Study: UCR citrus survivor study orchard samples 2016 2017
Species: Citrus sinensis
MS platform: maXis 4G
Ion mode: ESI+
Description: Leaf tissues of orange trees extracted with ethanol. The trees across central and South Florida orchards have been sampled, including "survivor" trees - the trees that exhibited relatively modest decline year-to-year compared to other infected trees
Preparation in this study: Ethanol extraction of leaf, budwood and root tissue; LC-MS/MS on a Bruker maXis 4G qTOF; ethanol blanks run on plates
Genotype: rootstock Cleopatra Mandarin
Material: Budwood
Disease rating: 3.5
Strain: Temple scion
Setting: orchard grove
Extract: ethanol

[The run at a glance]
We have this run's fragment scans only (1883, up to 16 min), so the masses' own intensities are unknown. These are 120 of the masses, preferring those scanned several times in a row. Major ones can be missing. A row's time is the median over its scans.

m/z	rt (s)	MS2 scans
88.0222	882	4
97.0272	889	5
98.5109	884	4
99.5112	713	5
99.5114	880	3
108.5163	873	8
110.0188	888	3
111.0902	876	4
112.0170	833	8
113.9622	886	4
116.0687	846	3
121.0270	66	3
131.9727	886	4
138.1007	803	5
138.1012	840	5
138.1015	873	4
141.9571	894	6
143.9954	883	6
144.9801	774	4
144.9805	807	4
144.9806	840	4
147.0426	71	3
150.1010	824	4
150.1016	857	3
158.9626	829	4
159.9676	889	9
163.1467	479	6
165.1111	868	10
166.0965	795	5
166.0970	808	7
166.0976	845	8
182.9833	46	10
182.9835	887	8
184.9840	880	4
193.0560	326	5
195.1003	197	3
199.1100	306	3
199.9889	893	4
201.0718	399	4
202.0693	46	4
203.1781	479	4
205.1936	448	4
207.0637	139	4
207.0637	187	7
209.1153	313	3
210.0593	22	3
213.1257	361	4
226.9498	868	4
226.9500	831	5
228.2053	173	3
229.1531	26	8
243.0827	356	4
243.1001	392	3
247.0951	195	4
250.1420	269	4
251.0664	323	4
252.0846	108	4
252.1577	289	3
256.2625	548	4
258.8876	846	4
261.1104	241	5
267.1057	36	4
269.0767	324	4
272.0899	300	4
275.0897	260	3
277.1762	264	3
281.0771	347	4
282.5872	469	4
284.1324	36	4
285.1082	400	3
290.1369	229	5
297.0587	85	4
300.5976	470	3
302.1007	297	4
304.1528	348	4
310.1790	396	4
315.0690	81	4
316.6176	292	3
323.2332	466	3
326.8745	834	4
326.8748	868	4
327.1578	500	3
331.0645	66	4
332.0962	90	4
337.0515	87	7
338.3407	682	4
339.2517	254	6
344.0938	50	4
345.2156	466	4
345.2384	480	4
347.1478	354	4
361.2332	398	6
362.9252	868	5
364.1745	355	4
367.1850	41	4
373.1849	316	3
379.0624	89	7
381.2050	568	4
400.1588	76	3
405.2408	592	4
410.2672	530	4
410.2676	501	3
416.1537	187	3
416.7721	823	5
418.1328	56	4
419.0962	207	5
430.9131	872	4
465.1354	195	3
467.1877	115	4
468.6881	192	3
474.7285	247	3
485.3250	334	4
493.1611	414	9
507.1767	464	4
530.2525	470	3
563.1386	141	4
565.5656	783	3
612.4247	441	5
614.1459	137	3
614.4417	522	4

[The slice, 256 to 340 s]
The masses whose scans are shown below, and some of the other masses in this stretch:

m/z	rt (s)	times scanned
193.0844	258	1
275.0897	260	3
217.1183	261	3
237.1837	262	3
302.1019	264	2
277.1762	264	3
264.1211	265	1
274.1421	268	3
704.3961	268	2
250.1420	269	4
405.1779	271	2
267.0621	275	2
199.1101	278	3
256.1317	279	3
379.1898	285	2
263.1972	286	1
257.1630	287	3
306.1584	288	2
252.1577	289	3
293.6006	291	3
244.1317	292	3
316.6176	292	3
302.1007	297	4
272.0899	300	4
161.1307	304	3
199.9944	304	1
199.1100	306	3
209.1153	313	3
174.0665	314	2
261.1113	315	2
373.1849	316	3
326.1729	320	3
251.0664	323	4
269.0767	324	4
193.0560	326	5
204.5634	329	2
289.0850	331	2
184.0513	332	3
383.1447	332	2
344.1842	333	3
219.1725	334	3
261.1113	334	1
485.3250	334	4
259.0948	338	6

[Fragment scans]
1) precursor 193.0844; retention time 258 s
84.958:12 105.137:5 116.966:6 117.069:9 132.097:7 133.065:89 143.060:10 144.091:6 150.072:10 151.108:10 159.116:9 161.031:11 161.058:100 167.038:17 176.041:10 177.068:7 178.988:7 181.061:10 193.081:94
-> Formula candidates: C11H13O3+ 0.42. Precursor loses CH4O to 161.058. By mass alone: 117.069 C9H9+.

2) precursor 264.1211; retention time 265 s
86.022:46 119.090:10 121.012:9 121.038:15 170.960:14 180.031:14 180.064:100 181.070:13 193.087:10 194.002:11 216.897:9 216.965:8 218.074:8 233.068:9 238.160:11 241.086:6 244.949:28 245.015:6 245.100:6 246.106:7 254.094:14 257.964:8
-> Ion C14H18NO4+, likely [M+H]+ of C14H17NO4; structure open. A better scan would help confirm this. Estimated probability 0.76.
Peak assignments: 86.022: C3H4NO2+ | 180.064: C9H10NO3+ loss of C5H8O

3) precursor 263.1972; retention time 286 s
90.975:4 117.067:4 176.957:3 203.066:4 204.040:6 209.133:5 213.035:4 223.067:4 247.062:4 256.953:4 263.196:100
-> Tentative composition C15H28NaO2+. Another ion of the same compound would help confirm this.

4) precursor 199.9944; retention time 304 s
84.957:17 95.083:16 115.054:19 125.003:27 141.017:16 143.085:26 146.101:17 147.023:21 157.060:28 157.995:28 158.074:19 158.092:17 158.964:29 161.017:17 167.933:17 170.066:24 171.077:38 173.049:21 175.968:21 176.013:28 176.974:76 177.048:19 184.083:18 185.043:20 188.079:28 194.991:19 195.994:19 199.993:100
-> Not annotated.

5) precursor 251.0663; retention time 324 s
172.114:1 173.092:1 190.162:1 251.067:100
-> Tentative composition C14H12NaO3+. A better scan would help confirm this.

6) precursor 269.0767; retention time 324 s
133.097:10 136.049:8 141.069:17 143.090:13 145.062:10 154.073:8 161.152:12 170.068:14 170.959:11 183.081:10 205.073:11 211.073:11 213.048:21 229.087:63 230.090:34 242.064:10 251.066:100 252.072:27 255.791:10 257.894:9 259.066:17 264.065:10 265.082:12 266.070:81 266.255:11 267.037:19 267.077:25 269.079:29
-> The ion is C14H14NaO4+. A better scan would help confirm this.

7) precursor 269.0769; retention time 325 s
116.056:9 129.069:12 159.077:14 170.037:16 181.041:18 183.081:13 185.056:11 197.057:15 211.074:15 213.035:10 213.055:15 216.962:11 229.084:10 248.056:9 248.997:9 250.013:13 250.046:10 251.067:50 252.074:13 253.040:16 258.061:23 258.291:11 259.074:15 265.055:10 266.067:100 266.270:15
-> The ion is C14H14NaO4+. A better scan would help confirm this. Much of the strong signal is not assigned to this ion.

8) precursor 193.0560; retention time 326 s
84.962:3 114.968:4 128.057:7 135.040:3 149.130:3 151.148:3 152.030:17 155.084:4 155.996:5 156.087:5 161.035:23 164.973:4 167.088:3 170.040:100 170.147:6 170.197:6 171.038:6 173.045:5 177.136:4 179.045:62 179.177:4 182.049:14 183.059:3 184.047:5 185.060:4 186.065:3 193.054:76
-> Probably not a sample metabolite as such: calcium adduct ion, CaC6H17O2S+. Estimated probability 0.65.

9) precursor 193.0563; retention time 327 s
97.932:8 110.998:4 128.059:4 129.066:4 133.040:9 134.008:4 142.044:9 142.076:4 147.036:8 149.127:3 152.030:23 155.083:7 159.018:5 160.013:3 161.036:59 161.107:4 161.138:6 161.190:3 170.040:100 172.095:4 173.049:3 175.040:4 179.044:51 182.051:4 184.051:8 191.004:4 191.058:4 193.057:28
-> Probably not a sample metabolite as such: calcium adduct ion, CaC6H17O2S+. Estimated probability 0.65.

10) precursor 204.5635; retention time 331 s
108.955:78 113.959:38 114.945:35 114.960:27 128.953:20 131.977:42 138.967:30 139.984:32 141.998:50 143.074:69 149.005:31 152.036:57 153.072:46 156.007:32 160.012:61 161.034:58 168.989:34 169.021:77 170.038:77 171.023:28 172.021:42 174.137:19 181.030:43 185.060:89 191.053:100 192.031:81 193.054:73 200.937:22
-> Not annotated.

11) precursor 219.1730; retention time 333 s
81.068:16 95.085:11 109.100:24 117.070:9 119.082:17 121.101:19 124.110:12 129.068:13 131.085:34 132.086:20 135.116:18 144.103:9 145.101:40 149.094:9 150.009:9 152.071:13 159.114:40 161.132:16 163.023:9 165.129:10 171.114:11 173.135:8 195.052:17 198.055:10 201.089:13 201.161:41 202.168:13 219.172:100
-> The ion is C15H23O+.

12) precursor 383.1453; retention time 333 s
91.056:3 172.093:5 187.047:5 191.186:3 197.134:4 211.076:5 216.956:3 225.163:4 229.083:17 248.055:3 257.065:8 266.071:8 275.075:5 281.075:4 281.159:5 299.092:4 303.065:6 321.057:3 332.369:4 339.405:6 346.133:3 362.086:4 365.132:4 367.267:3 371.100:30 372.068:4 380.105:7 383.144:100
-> Tentative composition C20H24NaO6+. A better scan would help confirm this.

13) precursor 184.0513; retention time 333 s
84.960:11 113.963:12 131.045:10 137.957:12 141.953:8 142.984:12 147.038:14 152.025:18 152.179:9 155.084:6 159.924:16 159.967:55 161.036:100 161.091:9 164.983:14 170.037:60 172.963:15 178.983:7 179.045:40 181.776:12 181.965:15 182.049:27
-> Precursor loses CH4O to 152.025.

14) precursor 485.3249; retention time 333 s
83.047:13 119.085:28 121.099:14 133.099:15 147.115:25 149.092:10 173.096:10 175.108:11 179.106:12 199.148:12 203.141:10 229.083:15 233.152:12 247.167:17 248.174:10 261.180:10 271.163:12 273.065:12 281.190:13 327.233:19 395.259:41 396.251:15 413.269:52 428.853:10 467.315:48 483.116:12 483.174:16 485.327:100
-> By mass alone: 119.085 C9H11+.

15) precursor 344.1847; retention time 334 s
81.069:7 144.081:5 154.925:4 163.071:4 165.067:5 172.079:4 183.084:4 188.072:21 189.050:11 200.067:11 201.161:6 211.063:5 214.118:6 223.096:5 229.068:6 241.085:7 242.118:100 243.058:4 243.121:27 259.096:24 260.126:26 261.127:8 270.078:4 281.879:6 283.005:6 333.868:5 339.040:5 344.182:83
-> The ion is C20H26NO4+.

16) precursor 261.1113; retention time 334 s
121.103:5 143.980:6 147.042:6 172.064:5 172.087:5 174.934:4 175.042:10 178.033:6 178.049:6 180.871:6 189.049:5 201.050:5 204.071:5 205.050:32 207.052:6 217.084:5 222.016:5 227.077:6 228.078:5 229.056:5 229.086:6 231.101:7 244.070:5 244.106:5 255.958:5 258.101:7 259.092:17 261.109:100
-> Tentative composition C15H17O4+.

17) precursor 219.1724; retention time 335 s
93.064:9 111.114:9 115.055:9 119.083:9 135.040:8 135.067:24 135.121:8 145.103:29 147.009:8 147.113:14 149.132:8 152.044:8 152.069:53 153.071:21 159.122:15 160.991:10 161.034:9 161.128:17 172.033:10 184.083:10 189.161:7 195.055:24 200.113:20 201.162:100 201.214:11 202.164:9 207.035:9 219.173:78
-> Tentative composition C15H23O+. A better scan would help confirm this.

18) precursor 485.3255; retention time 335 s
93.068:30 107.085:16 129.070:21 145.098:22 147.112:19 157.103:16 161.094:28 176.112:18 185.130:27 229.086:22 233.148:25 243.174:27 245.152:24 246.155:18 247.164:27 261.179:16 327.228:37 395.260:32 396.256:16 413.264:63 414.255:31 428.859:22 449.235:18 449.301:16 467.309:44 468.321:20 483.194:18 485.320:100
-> The ion is C30H45O5+.

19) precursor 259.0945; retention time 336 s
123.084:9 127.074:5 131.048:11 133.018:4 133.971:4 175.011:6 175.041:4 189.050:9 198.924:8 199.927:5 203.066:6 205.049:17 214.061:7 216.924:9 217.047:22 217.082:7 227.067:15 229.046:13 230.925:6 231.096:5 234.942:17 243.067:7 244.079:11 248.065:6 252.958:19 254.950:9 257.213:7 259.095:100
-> The ion is C15H15O4+. A better scan would help confirm this.

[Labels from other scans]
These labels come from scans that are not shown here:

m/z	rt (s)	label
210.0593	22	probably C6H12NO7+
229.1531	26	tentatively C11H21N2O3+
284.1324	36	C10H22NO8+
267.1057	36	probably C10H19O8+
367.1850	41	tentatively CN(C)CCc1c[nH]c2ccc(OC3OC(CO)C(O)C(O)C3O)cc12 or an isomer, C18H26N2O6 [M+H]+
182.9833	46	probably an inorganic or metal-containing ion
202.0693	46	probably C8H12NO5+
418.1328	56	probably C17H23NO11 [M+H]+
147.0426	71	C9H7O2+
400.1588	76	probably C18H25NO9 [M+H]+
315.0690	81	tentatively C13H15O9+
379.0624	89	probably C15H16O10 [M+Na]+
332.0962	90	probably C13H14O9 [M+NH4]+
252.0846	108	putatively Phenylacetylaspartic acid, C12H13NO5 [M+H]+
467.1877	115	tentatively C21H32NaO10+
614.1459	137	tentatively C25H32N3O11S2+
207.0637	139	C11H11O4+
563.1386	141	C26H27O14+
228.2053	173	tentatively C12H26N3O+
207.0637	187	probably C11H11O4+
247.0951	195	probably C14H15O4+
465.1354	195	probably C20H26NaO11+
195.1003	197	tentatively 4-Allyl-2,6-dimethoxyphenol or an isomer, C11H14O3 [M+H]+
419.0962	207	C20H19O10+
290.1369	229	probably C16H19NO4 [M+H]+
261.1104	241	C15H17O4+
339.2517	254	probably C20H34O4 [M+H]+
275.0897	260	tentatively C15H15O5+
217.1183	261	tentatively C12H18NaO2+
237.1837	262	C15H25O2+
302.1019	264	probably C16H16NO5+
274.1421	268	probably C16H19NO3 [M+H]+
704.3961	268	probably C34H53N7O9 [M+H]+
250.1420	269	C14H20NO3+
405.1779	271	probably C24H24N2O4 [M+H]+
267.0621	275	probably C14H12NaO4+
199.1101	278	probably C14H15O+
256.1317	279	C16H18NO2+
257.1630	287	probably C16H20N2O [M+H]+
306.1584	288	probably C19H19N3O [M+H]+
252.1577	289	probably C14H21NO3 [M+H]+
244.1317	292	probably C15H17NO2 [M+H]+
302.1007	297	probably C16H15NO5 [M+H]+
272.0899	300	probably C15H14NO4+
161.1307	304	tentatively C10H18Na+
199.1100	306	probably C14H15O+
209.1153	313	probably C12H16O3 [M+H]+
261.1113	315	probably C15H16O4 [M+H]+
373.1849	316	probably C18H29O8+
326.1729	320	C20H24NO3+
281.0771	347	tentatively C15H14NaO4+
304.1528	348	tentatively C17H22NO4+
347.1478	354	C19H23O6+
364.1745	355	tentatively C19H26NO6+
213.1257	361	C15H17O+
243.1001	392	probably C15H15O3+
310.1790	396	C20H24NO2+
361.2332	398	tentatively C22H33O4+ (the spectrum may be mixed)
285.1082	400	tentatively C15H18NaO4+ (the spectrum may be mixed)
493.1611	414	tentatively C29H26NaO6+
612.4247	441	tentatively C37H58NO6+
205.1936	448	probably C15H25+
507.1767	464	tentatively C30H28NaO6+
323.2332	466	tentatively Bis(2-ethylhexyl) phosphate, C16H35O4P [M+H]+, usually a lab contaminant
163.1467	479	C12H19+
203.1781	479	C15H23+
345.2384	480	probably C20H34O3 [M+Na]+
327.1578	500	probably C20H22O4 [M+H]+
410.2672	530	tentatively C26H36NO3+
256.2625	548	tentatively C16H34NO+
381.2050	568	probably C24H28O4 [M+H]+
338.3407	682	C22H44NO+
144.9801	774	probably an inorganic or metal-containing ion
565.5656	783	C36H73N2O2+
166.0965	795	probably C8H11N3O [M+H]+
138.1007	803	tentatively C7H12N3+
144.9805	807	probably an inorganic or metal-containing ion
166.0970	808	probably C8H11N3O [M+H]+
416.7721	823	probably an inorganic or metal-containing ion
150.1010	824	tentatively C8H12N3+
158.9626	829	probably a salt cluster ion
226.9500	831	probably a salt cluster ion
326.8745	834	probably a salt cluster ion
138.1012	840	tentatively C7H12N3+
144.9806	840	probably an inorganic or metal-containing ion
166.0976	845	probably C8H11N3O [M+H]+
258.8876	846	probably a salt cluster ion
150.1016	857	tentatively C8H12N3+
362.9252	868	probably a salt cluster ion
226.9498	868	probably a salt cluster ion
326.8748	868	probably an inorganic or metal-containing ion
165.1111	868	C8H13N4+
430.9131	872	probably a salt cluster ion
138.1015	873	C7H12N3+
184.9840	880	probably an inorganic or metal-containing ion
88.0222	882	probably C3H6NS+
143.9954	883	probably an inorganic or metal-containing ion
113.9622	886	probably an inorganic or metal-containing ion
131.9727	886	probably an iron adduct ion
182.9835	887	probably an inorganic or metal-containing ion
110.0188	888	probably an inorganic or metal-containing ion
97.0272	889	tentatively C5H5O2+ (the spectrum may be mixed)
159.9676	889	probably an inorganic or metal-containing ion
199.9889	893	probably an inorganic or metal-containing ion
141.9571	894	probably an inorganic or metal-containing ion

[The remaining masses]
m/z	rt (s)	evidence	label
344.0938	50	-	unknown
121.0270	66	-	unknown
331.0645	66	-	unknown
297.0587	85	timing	probably [M+H-H2O]+ of the molecule that gives 332.0962 (C13H14O9)
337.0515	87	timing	probably [M+Na]+ of the molecule that gives 332.0962 (C13H14O9)
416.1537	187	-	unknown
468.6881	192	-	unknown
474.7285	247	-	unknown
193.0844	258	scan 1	unknown
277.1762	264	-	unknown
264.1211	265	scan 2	probably C14H17NO4 [M+H]+
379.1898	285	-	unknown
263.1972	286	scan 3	tentatively C15H28NaO2+
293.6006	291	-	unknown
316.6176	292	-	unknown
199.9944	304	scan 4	unknown
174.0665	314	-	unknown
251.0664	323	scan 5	tentatively C14H12NaO3+
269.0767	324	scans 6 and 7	probably C14H14NaO4+
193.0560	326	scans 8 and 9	probably a calcium adduct ion
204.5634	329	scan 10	unknown
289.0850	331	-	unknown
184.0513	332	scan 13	unknown
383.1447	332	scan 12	tentatively C20H24NaO6+
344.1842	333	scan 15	probably C20H26NO4+
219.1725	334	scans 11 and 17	probably C15H23O+
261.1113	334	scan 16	tentatively C15H17O4+
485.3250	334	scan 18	probably C30H45O5+
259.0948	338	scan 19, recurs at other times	probably C15H15O4+ (perhaps background, or a peak's tail)
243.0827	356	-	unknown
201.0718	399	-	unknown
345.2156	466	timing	probably [M+Na]+ of the molecule that gives 323.2332 (tentatively Bis(2-ethylhexyl) phosphate), usually a lab contaminant
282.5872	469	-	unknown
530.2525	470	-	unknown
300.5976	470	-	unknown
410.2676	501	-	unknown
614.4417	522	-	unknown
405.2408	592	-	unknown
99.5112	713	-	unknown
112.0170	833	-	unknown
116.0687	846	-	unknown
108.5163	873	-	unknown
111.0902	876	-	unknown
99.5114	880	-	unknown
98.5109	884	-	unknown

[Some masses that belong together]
- At 90 s, 3 masses probably come from one molecule, C13H14O9: 332.0962 [M+NH4]+, 337.0515 [M+Na]+ and 297.0587 [M+H-H2O]+.
- At 466 s, 2 masses probably come from one molecule, tentatively Bis(2-ethylhexyl) phosphate (C16H35O4P), usually a lab contaminant: 323.2332 [M+H]+ and 345.2156 [M+Na]+.